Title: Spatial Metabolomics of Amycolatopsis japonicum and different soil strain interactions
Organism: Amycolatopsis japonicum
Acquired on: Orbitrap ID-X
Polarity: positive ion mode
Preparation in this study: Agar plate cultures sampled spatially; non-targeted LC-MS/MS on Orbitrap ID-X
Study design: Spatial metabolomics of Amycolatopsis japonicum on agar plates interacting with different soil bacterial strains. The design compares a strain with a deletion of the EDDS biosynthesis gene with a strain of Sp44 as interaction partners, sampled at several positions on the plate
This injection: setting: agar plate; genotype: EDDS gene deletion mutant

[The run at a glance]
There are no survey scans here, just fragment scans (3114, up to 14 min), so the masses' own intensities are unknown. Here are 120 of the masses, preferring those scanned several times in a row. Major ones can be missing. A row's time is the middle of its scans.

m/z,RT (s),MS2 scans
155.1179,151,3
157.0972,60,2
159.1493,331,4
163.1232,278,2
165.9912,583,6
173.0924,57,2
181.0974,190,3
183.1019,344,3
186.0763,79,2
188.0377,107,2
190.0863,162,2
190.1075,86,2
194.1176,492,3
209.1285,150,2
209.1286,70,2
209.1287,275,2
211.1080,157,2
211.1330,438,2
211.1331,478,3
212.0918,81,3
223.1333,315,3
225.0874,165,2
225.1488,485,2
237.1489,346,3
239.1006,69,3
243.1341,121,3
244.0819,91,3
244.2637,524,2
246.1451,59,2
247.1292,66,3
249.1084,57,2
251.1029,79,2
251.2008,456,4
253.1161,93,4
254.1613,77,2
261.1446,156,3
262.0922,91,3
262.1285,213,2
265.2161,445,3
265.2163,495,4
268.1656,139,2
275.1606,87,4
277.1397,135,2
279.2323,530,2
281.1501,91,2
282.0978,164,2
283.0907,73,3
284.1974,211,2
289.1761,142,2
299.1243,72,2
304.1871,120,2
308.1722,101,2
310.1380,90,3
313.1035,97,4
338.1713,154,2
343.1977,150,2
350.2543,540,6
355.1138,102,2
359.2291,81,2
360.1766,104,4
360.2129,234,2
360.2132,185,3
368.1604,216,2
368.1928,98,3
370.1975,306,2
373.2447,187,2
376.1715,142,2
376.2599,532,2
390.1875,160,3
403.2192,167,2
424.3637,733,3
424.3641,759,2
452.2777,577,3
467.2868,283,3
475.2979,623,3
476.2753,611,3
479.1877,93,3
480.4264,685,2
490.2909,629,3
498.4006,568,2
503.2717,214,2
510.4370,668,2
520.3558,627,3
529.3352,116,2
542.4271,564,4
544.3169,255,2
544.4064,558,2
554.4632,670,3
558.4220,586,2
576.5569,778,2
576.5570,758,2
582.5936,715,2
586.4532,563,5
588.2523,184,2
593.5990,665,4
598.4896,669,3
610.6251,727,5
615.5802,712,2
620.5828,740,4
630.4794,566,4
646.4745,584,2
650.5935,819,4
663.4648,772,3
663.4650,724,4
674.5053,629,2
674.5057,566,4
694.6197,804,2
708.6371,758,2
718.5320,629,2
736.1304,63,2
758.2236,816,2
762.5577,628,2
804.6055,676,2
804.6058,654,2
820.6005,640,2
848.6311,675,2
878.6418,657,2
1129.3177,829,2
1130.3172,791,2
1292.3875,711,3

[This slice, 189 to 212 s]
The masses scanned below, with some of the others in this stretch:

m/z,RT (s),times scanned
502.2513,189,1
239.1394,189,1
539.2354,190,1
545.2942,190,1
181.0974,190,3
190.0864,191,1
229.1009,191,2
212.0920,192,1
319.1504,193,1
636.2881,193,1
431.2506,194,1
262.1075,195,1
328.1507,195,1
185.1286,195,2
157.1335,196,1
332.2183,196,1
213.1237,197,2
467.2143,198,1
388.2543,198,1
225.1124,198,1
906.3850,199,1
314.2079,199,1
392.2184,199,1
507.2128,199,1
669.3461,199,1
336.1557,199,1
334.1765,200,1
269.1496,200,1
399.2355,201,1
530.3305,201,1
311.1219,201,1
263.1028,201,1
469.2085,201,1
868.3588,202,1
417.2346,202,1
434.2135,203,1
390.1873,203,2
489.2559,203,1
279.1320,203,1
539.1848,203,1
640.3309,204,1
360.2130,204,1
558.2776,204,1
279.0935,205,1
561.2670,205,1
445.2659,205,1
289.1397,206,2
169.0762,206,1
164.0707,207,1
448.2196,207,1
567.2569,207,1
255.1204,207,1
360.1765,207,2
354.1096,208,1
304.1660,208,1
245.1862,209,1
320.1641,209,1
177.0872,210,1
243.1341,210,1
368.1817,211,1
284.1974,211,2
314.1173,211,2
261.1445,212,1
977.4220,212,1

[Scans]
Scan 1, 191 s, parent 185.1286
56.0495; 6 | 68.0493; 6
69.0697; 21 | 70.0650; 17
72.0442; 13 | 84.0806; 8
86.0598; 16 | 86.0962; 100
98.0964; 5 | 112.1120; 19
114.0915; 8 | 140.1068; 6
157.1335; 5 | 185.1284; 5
Likely formula C9H16N2O2 ([M+H]+, ion C9H17N2O2+). (p = 0.95).
Ranked candidates for C9H16N2O2 [M+H]+:
- 3-[(2S)-Butan-2-yl]-6-methylpiperazine-2,5-dione, CCC(C)C1NC(=O)C(C)NC1=O, p=32%
- 3-methyl-6-(2-methylpropyl)piperazine-2,5-dione, CC(C)CC1NC(=O)C(C)NC1=O, p=7%
- something else, p=61%
Peak formulas, by exact mass:
- 56.0495 C3H6N+ (loss of C6H11NO2)
- 68.0493 C4H6N+ (loss of C5H11NO2)
- 69.0697 C5H9+ (loss of C4H8N2O2)
- 70.0650 C4H8N+ (loss of C5H9NO2)
- 72.0442 C3H6NO+ (loss of C6H11NO)
- 84.0806 C5H10N+ (loss of C4H7NO2)
- 86.0598 C4H8NO+ (loss of C5H9NO)
- 86.0962 C5H12N+ (loss of C4H5NO2)
- 98.0964 C6H12N+ (loss of C3H5NO2)
- 112.1120 C7H14N+ (loss of C2H3NO2)
- 114.0915 C6H12NO+ (loss of C3H5NO)
- 140.1068 C8H14NO+ (loss of CH3NO)
- 157.1335 C8H17N2O+ (loss of CO)
- 185.1284 precursor

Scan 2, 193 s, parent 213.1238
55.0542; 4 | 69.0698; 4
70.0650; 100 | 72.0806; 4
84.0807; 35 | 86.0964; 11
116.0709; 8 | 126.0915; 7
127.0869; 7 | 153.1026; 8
The ion is C10H17N2O3+. (p = 1.00).
Peak formulas, by exact mass:
- 55.0542 C4H7+ (loss of C6H10N2O3)
- 69.0698 C5H9+ (loss of C5H8N2O3)
- 70.0650 C4H8N+ (loss of C6H9NO3)
- 72.0806 C4H10N+ (loss of C6H7NO3)
- 84.0807 C5H10N+ (loss of C5H7NO3)
- 86.0964 C5H12N+ (loss of C5H5NO3)
- 116.0709 C5H10NO2+ (loss of C5H7NO)
- 126.0915 C7H12NO+ (loss of C3H5NO2)
- 127.0869 C6H11N2O+ (loss of C4H6O2)
- 153.1026 C8H13N2O+ (loss of C2H4O2)

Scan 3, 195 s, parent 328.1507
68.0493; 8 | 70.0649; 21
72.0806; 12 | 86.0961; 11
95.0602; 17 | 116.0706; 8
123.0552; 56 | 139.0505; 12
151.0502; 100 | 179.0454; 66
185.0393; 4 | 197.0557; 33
Likely formula C14H21N3O6 ([M+H]+, ion C14H22N3O6+). (p = 0.81).
Peak formulas, by exact mass:
- 68.0493 C4H6N+
- 70.0649 C4H8N+
- 72.0806 C4H10N+
- 86.0961 C5H12N+
- 95.0602 C5H7N2+
- 116.0706 C5H10NO2+
- 123.0552 C6H7N2O+
- 139.0505 C6H7N2O2+ (loss of C8H15NO4)
- 151.0502 C7H7N2O2+ (loss of C7H15NO4)
- 179.0454 C8H7N2O3+ (loss of C6H15NO3)
- 197.0557 C8H9N2O4+ (loss of C6H13NO2)

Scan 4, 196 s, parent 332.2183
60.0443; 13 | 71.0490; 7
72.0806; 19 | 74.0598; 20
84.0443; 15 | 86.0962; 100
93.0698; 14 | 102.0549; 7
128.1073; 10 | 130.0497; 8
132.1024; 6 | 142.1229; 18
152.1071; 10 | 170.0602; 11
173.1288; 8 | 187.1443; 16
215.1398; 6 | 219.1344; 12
Likely formula C15H29N3O5 ([M+H]+, ion C15H30N3O5+). (p = 1.00).
Ranked candidates for C15H29N3O5 [M+H]+:
- Leu-Thr-Val, CC(C)CC(N)C(=O)NC(C(=O)NC(C(=O)O)C(C)C)C(C)O, p=7%
- Ile-Thr-Val, CCC(C)C(N)C(=O)NC(C(=O)NC(C(=O)O)C(C)C)C(C)O, p=5%
- something else, p=88%
Peak formulas, by exact mass:
- 60.0443 C2H6NO+
- 71.0490 C4H7O+
- 72.0806 C4H10N+
- 74.0598 C3H8NO+
- 84.0443 C4H6NO+
- 86.0962 C5H12N+
- 93.0698 C7H9+
- 102.0549 C4H8NO2+
- 128.1073 C7H14NO+
- 130.0497 C5H8NO3+
- 132.1024 C6H14NO2+
- 142.1229 C8H16NO+ (loss of C7H14N2O4)
- 152.1071 C9H14NO+ (loss of C6H16N2O4)
- 170.0602 C11H8NO+
- 173.1288 C8H17N2O2+ (loss of C7H13NO3)
- 187.1443 C9H19N2O2+ (loss of C6H11NO3)
- 215.1398 C10H19N2O3+ (loss of C5H11NO2)
- 219.1344 C9H19N2O4+ (loss of C6H11NO)

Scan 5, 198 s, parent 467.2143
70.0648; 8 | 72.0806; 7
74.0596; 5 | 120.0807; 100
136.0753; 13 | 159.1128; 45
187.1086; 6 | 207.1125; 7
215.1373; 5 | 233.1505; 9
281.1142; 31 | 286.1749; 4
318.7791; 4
Likely formula C21H30N4O8 ([M+H]+, ion C21H31N4O8+). (p = 0.97).
Ranked candidates for C21H30N4O8 [M+H]+:
- CC(C)C(NC(=O)C(N)CO)C(=O)NC(Cc1ccccc1)C(=O)NC(CC(=O)O)C(=O)O (in silico), p=12%
- something else, p=88%
Peak formulas, by exact mass:
- 70.0648 C4H8N+
- 72.0806 C4H10N+
- 74.0596 C3H8NO+
- 120.0807 C8H10N+
- 136.0753 C8H10NO+
- 159.1128 C7H15N2O2+
- 187.1086 C8H15N2O3+
- 207.1125 C11H15N2O2+

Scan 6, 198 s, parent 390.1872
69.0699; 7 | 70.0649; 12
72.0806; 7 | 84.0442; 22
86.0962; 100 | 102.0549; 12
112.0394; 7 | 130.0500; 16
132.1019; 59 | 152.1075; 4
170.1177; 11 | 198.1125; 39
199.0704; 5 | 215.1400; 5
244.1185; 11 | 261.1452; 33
Likely formula C16H27N3O8 ([M+H]+, ion C16H28N3O8+). (p = 0.98).
Ranked candidates for C16H27N3O8 [M+H]+:
- CC(C)CC(NC(=O)CCC(NC(=O)CCC(N)C(=O)O)C(=O)O)C(=O)O (in silico), p=19%
- something else, p=81%
Peak formulas, by exact mass:
- 69.0699 C5H9+
- 70.0649 C4H8N+
- 72.0806 C4H10N+
- 84.0442 C4H6NO+
- 86.0962 C5H12N+
- 102.0549 C4H8NO2+
- 112.0394 C5H6NO2+
- 130.0500 C5H8NO3+
- 132.1019 C6H14NO2+
- 152.1075 C9H14NO+
- 170.1177 C9H16NO2+
- 198.1125 C10H16NO3+ (loss of C6H12N2O5)
- 199.0704 C8H11N2O4+ (loss of C8H17NO4)
- 244.1185 C11H18NO5+ (loss of C5H10N2O3)
- 261.1452 C11H21N2O5+ (loss of C5H7NO3)

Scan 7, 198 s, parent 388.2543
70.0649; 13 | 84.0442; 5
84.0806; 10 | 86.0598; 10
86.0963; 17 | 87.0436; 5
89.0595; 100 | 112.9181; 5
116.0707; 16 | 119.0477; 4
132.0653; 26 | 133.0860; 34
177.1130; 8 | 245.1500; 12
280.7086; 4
The ion is C16H38NO9+. (p = 0.99). Class: Organooxygen compounds.
Peak formulas, by exact mass:
- 87.0436 C4H7O2+
- 89.0595 C4H9O2+
- 133.0860 C6H13O3+
- 177.1130 C8H17O4+

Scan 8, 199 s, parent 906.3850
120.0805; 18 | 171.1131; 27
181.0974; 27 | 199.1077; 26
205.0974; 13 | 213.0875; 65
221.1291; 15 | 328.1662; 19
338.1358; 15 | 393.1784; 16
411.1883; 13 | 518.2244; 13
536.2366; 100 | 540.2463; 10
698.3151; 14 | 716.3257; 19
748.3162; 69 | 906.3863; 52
Fragments with one fitting formula: 171.1131 C8H15N2O2+, 120.0805 C8H10N+. Commonly read as 120.0805 (phenylalanine immonium), though other structures fit.

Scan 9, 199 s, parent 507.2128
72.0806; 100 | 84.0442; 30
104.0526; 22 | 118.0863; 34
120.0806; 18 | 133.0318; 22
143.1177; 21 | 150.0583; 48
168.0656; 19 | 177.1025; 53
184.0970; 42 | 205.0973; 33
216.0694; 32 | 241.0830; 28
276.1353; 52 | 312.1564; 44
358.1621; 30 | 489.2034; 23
Fragments with one fitting formula: 168.0656 C8H10NO3+, 143.1177 C7H15N2O+, 120.0806 C8H10N+, 118.0863 C5H12NO2+, 84.0442 C4H6NO+, 72.0806 C4H10N+. Commonly read as 120.0806 (phenylalanine immonium), 84.0442 (glutamate or glutamine fragment), though other structures fit.

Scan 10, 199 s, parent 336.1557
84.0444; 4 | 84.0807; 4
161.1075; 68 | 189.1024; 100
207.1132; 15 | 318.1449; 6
Likely formula C16H21N3O5 ([M+H]+, ion C16H22N3O5+). (p = 0.73).
Peak formulas, by exact mass:
- 84.0444 C4H6NO+
- 84.0807 C5H10N+
- 161.1075 C10H13N2+ (loss of C6H9NO5)
- 189.1024 C11H13N2O+ (loss of C5H9NO4)
- 207.1132 C11H15N2O2+ (loss of C5H7NO3)
- 318.1449 C16H20N3O4+ (loss of H2O)

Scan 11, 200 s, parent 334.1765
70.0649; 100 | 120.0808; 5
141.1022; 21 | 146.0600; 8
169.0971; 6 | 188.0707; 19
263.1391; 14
Likely Ala-Pro-Phe, CC(N)C(=O)N1CCCC1C(=O)NC(Cc1ccccc1)C(=O)O or a close isomer (C17H23N3O4, [M+H]+). (p = 0.75).
Peak formulas, by exact mass:
- 70.0649 C4H8N+
- 120.0808 C8H10N+
- 141.1022 C7H13N2O+ (loss of C10H11NO3)
- 146.0600 C9H8NO+ (loss of C8H16N2O3)
- 169.0971 C8H13N2O2+ (loss of C9H11NO2)
- 188.0707 C11H10NO2+ (loss of C6H14N2O2)
- 263.1391 C14H19N2O3+ (loss of C3H5NO)

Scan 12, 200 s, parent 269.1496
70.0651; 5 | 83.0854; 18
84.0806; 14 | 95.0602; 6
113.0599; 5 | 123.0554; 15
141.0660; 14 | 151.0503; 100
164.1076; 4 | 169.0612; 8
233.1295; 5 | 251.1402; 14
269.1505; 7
Likely formula C13H20N2O4 ([M+H]+, ion C13H21N2O4+). (p = 0.73).
Peak formulas, by exact mass:
- 70.0651 C4H8N+ (loss of C9H13NO4)
- 83.0854 C6H11+ (loss of C7H10N2O4)
- 84.0806 C5H10N+ (loss of C8H11NO4)
- 95.0602 C5H7N2+ (loss of C8H14O4)
- 113.0599 C6H9O2+ (loss of C7H12N2O2)
- 123.0554 C6H7N2O+ (loss of C7H14O3)
- 141.0660 C6H9N2O2+ (loss of C7H12O2)
- 151.0503 C7H7N2O2+ (loss of C6H14O2)
- 164.1076 C10H14NO+ (loss of C3H7NO3)
- 169.0612 C7H9N2O3+ (loss of C6H12O)
- 269.1505 precursor

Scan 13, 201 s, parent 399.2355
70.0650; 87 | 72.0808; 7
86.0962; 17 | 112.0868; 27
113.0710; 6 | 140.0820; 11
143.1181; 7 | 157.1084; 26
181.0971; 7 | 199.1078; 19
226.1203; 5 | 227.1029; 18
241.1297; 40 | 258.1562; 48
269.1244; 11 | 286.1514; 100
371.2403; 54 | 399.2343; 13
Best ion formula, uncertain: C17H31N6O5+. (p = 0.54).
Peak formulas, by exact mass:
- 70.0650 C4H8N+
- 72.0808 C4H10N+
- 86.0962 C5H12N+
- 112.0868 C5H10N3+
- 113.0710 C5H9N2O+
- 140.0820 C6H10N3O+
- 143.1181 C7H15N2O+
- 157.1084 C6H13N4O+
- 181.0971 C9H13N2O2+
- 199.1078 C9H15N2O3+
- 227.1029 C10H15N2O4+ (loss of C7H16N4O)
- 241.1297 C10H17N4O3+ (loss of C7H14N2O2)
- 258.1562 C10H20N5O3+ (loss of C7H11NO2)
- 269.1244 C11H17N4O4+ (loss of C6H14N2O)
- 286.1514 C11H20N5O4+ (loss of C6H11NO)
- 371.2403 C16H31N6O4+ (loss of CO)
- 399.2343 precursor

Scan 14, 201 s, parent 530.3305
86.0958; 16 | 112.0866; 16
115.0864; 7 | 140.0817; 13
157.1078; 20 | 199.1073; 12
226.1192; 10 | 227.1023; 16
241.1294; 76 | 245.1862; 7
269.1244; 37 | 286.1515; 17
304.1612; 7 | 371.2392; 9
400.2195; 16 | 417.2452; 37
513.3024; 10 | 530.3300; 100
Likely formula C23H43N7O7 ([M+H]+, ion C23H44N7O7+). (p = 0.99).
Peak formulas, by exact mass:
- 86.0958 C5H12N+
- 112.0866 C5H10N3+
- 115.0864 C5H11N2O+
- 140.0817 C6H10N3O+
- 157.1078 C6H13N4O+
- 199.1073 C9H15N2O3+
- 226.1192 C10H16N3O3+
- 227.1023 C10H15N2O4+
- 241.1294 C10H17N4O3+
- 245.1862 C12H25N2O3+
- 269.1244 C11H17N4O4+
- 286.1515 C11H20N5O4+
- 304.1612 C11H22N5O5+
- 371.2392 C16H31N6O4+ (loss of C7H13NO3)
- 400.2195 C17H30N5O6+ (loss of C6H14N2O)
- 417.2452 C17H33N6O6+ (loss of C6H11NO)
- 513.3024 C23H41N6O7+ (loss of NH3)
- 530.3300 precursor

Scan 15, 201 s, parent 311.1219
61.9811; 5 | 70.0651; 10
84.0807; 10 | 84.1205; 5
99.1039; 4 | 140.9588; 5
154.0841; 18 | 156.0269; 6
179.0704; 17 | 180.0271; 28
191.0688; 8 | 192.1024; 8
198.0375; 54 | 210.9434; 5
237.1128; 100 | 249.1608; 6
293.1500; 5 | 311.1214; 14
Best ion formula, uncertain: C12H20N2NaO6+. This ion alone may not settle the call. (p = 0.56).
Peak formulas, by exact mass:
- 70.0651 C4H8N+
- 84.0807 C5H10N+
- 154.0841 C6H13NNaO2+ (loss of C6H7NO4)
- 156.0269 C4H7NNaO4+ (loss of C8H13NO2)
- 179.0704 C10H11O3+
- 180.0271 C6H7NNaO4+ (loss of C6H13NO2)
- 192.1024 C11H14NO2+
- 198.0375 C6H9NNaO5+ (loss of C6H11NO)
- 311.1214 precursor

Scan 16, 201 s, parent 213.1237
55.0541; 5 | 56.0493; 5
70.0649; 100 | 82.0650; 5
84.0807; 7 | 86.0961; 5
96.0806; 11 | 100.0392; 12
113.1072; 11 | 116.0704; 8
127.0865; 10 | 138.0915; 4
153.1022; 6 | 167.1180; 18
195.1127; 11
The ion is C10H17N2O3+. (p = 0.99).
Peak formulas, by exact mass:
- 55.0541 C4H7+ (loss of C6H10N2O3)
- 56.0493 C3H6N+ (loss of C7H11NO3)
- 70.0649 C4H8N+ (loss of C6H9NO3)
- 82.0650 C5H8N+ (loss of C5H9NO3)
- 84.0807 C5H10N+ (loss of C5H7NO3)
- 86.0961 C5H12N+ (loss of C5H5NO3)
- 96.0806 C6H10N+ (loss of C4H7NO3)
- 100.0392 C4H6NO2+ (loss of C6H11NO)
- 113.1072 C6H13N2+ (loss of C4H4O3)
- 116.0704 C5H10NO2+ (loss of C5H7NO)
- 127.0865 C6H11N2O+ (loss of C4H6O2)
- 138.0915 C8H12NO+ (loss of C2H5NO2)
- 153.1022 C8H13N2O+ (loss of C2H4O2)
- 167.1180 C9H15N2O+ (loss of CH2O2)
- 195.1127 C10H15N2O2+ (loss of H2O)

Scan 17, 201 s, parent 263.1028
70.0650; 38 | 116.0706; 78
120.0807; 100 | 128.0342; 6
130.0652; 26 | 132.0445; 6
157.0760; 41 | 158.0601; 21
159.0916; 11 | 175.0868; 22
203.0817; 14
Likely formula C13H14N2O4 ([M+H]+, ion C13H15N2O4+). (p = 0.71).
Ranked candidates for C13H14N2O4 [M+H]+:
- CC(=O)N1C(C(=O)O)CC2(O)c3ccccc3NC12, p=16%
- something else, p=84%
Peak formulas, by exact mass:
- 70.0650 C4H8N+ (loss of C9H7NO4)
- 116.0706 C5H10NO2+ (loss of C8H5NO2)
- 120.0807 C8H10N+ (loss of C5H5NO4)
- 128.0342 C5H6NO3+ (loss of C8H9NO)
- 130.0652 C9H8N+ (loss of C4H7NO4)
- 132.0445 C8H6NO+ (loss of C5H9NO3)
- 157.0760 C10H9N2+ (loss of C3H6O4)
- 158.0601 C10H8NO+ (loss of C3H7NO3)
- 159.0916 C10H11N2+ (loss of C3H4O4)
- 175.0868 C10H11N2O+ (loss of C3H4O3)
- 203.0817 C11H11N2O2+ (loss of C2H4O2)

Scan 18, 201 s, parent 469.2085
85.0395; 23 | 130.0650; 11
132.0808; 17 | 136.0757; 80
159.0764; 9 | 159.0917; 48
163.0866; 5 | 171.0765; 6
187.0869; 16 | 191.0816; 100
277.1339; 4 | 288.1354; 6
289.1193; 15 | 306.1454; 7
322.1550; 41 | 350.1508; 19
[M+H]+ of C24H28N4O6; a weak lead is CC(O)C(NC(=O)C(Cc1c[nH]c2ccccc12)NC(=O)C(N)Cc1ccc(O)cc1)C(=O)O or something close to it. (p = 0.60).
Peak formulas, by exact mass:
- 85.0395 C3H5N2O+
- 130.0650 C9H8N+
- 132.0808 C9H10N+
- 136.0757 C8H10NO+
- 159.0764 C6H11N2O3+
- 159.0917 C10H11N2+
- 163.0866 C9H11N2O+
- 171.0765 C7H11N2O3+
- 187.0869 C11H11N2O+
- 191.0816 C10H11N2O2+
- 277.1339 C18H17N2O+ (loss of C6H12N2O5)
- 306.1454 C15H20N3O4+ (loss of C9H9NO2)
- 322.1550 C19H20N3O2+ (loss of C5H9NO4)

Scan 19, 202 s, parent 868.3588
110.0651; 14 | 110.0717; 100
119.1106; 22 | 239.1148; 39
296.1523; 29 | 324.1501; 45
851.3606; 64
Likely formula C19H27N3O6S ([2M+NH4]+, ion C38H58N7O12S2+). This ion alone may not settle the call. (p = 0.82).
Peak formulas, by exact mass:
- 110.0717 C5H8N3+
- 239.1148 C12H17NO4+•
- 296.1523 C12H26NO5S+

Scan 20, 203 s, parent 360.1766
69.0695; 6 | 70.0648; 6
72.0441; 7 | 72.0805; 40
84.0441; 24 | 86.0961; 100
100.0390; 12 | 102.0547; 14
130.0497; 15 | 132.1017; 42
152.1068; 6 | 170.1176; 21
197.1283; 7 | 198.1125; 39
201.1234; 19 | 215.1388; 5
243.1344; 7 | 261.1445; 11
Likely formula C15H25N3O7 ([M+H]+, ion C15H26N3O7+). (p = 0.92).
Peak formulas, by exact mass:
- 69.0695 C5H9+
- 70.0648 C4H8N+
- 72.0441 C3H6NO+
- 72.0805 C4H10N+
- 84.0441 C4H6NO+
- 86.0961 C5H12N+
- 100.0390 C4H6NO2+
- 102.0547 C4H8NO2+
- 130.0497 C5H8NO3+
- 132.1017 C6H14NO2+
- 152.1068 C9H14NO+
- 170.1176 C9H16NO2+ (loss of C6H10N2O5)
- 197.1283 C10H17N2O2+ (loss of C5H9NO5)
- 198.1125 C10H16NO3+ (loss of C5H10N2O4)
- 201.1234 C9H17N2O3+ (loss of C6H9NO4)
- 215.1388 C10H19N2O3+ (loss of C5H7NO4)
- 243.1344 C11H19N2O4+ (loss of C4H7NO3)
- 261.1445 C11H21N2O5+ (loss of C4H5NO2)

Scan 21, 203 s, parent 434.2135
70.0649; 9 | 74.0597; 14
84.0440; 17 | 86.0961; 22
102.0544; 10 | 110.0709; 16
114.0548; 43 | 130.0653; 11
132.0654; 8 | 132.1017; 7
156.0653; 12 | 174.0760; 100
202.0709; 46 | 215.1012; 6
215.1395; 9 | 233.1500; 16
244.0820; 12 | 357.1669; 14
Best ion formula, uncertain: C18H32N3O9+. (p = 0.61).
Peak formulas, by exact mass:
- 70.0649 C4H8N+
- 74.0597 C3H8NO+
- 84.0440 C4H6NO+
- 86.0961 C5H12N+
- 102.0544 C4H8NO2+
- 110.0709 C5H8N3+
- 114.0548 C5H8NO2+
- 130.0653 C9H8N+
- 132.0654 C5H10NO3+
- 132.1017 C6H14NO2+
- 156.0653 C7H10NO3+
- 174.0760 C7H12NO4+
- 202.0709 C8H12NO5+
- 215.1395 C10H19N2O3+
- 233.1500 C10H21N2O4+
- 244.0820 C10H14NO6+ (loss of C8H18N2O3)

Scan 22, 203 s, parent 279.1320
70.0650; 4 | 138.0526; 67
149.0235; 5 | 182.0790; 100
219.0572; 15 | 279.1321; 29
Likely formula C12H20N2O4 ([M+Na]+, ion C12H20N2NaO4+). (p = 0.99).
Ranked candidates for C12H20N2O4 [M+Na]+:
- CC(=O)NC(C(=O)N1CCCC1C(=O)O)C(C)C, p=26%
- something else, p=74%
Peak formulas, by exact mass:
- 70.0650 C4H8N+
- 138.0526 C5H9NNaO2+ (loss of C7H11NO2)
- 149.0235 C8H5O3+
- 182.0790 C7H13NNaO3+ (loss of C5H7NO)
- 279.1321 precursor

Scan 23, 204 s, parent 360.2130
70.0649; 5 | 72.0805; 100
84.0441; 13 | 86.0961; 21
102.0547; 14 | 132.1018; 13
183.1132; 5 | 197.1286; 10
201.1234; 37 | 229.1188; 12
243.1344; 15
[M+H]+ of C16H29N3O6; a weak lead is Glu-Val-Leu, CC(C)CC(NC(=O)C(NC(=O)C(N)CCC(=O)O)C(C)C)C(=O)O or something close to it. (p = 0.52).
Peak formulas, by exact mass:
- 70.0649 C4H8N+
- 72.0805 C4H10N+
- 84.0441 C4H6NO+
- 86.0961 C5H12N+
- 102.0547 C4H8NO2+
- 132.1018 C6H14NO2+
- 183.1132 C9H15N2O2+ (loss of C7H15NO4)
- 197.1286 C10H17N2O2+ (loss of C6H13NO4)
- 201.1234 C9H17N2O3+ (loss of C7H13NO3)
- 229.1188 C10H17N2O4+ (loss of C6H13NO2)
- 243.1344 C11H19N2O4+ (loss of C5H11NO2)

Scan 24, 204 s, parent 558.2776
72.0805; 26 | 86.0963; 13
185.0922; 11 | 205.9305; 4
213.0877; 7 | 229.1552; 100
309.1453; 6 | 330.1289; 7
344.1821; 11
Best ion formula, uncertain: C24H40N5O10+. This ion alone may not settle the call. (p = 0.65).
Peak formulas, by exact mass:
- 72.0805 C4H10N+
- 86.0963 C5H12N+
- 185.0922 C8H13N2O3+
- 213.0877 C9H13N2O4+
- 229.1552 C11H21N2O3+
- 309.1453 C15H21N2O5+
- 330.1289 C13H20N3O7+
- 344.1821 C15H26N3O6+

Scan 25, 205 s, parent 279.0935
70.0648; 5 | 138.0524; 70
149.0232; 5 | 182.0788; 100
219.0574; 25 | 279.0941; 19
Best ion formula, uncertain: C18H16OP+. A better scan would help confirm this. Much of the strong signal is not assigned to this ion.

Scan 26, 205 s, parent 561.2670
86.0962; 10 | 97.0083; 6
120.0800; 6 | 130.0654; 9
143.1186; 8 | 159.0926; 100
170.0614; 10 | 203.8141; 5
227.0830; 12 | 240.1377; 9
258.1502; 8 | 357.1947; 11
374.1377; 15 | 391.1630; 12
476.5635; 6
Fragments with one fitting formula: 130.0654 C9H8N+, 86.0962 C5H12N+.

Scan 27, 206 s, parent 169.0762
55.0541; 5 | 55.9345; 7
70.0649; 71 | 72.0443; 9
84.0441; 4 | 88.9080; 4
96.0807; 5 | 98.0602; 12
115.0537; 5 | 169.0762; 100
The ion is C11H9N2+.

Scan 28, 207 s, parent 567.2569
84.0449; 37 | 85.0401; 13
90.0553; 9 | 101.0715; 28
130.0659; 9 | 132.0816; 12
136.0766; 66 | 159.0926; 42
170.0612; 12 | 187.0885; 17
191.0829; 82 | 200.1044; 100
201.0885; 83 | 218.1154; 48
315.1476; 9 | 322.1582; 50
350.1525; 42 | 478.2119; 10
Likely formula C28H34N6O7 ([M+H]+, ion C28H35N6O7+). (p = 1.00).
Ranked candidates for C28H34N6O7 [M+H]+:
- CC(NC(=O)C(CCC(N)=O)NC(=O)C(Cc1c[nH]c2ccccc12)NC(=O)C(N)Cc1ccc(O)cc1)C(=O)O (in silico), p=13%
- CC(NC(=O)C(CCC(N)=O)NC(=O)C(Cc1ccc(O)cc1)NC(=O)C(N)Cc1c[nH]c2ccccc12)C(=O)O (in silico), p=3%
- something else, p=84%
Peak formulas, by exact mass:
- 84.0449 C4H6NO+
- 85.0401 C3H5N2O+
- 90.0553 C3H8NO2+
- 101.0715 C4H9N2O+
- 130.0659 C9H8N+
- 132.0816 C9H10N+
- 136.0766 C8H10NO+
- 201.0885 C9H9N6+
- 322.1582 C24H20N+

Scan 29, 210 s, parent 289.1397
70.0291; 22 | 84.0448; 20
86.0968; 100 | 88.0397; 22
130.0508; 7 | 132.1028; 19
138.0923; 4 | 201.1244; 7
Likely formula C12H20N2O6 ([M+H]+, ion C12H21N2O6+). (p = 0.97).
Peak formulas, by exact mass:
- 70.0291 C3H4NO+
- 84.0448 C4H6NO+
- 86.0968 C5H12N+
- 88.0397 C3H6NO2+
- 130.0508 C5H8NO3+ (loss of C7H13NO3)
- 132.1028 C6H14NO2+ (loss of C6H7NO4)
- 138.0923 C8H12NO+ (loss of C4H9NO5)

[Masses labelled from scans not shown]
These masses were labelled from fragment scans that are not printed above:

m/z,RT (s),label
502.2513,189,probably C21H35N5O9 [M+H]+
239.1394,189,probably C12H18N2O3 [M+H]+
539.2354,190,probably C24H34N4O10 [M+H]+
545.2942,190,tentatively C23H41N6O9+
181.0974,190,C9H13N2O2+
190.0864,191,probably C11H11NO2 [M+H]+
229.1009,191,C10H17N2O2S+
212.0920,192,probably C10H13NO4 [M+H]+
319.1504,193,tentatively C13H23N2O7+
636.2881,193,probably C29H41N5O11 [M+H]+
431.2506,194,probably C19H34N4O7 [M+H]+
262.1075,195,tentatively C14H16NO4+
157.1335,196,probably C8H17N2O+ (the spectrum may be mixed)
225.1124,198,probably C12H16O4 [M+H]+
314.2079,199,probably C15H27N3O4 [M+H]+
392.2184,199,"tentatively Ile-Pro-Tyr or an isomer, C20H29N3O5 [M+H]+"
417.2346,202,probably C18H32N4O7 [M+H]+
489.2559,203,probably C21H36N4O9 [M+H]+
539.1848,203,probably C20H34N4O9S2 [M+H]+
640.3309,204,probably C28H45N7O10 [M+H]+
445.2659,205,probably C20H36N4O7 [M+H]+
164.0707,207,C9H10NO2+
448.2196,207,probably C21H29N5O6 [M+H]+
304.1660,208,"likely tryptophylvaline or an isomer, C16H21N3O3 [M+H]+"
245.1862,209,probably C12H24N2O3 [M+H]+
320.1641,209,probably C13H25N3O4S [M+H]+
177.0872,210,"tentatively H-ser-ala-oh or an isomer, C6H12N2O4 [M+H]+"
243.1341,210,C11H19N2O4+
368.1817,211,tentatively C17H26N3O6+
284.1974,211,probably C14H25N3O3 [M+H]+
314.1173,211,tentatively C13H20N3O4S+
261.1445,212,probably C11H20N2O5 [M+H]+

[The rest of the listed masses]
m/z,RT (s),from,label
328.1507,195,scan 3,probably C14H21N3O6 [M+H]+
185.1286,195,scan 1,probably C9H16N2O2 [M+H]+
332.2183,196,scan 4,probably C15H29N3O5 [M+H]+
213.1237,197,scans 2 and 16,C10H17N2O3+
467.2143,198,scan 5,probably C21H30N4O8 [M+H]+
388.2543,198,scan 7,C16H38NO9+
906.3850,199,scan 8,unlabelled
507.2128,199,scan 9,unlabelled
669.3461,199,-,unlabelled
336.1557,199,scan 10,probably C16H21N3O5 [M+H]+
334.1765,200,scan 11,"likely Ala-Pro-Phe or an isomer, C17H23N3O4 [M+H]+"
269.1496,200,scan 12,probably C13H20N2O4 [M+H]+
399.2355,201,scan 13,tentatively C17H31N6O5+
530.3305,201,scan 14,probably C23H43N7O7 [M+H]+
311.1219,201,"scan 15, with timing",probably [M+Na]+ of the molecule that gives 289.1397 (C12H20N2O6)
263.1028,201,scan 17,probably C13H14N2O4 [M+H]+
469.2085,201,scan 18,"tentatively CC(O)C(NC(=O)C(Cc1c[nH]c2ccccc12)NC(=O)C(N)Cc1ccc(O)cc1)C(=O)O or an isomer, C24H28N4O6 [M+H]+"
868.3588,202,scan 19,probably C19H27N3O6S [2M+NH4]+
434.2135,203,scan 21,tentatively C18H32N3O9+
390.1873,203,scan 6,probably C16H27N3O8 [M+H]+
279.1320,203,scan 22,probably C12H20N2O4 [M+Na]+
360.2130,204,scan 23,"tentatively Glu-Val-Leu or an isomer, C16H29N3O6 [M+H]+"
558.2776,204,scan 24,tentatively C24H40N5O10+
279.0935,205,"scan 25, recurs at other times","tentatively C18H16OP+ (the spectrum may be mixed) (perhaps background, or a peak's tail)"
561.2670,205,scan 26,unlabelled
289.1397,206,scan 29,probably C12H20N2O6 [M+H]+
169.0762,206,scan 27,probably C11H9N2+
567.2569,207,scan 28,probably C28H34N6O7 [M+H]+
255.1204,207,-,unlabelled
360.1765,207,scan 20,probably C15H25N3O7 [M+H]+
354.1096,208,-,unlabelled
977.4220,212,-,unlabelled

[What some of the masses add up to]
- At 206 s, 2 masses probably come from one molecule, C12H20N2O6: 289.1397 [M+H]+ and 311.1219 [M+Na]+.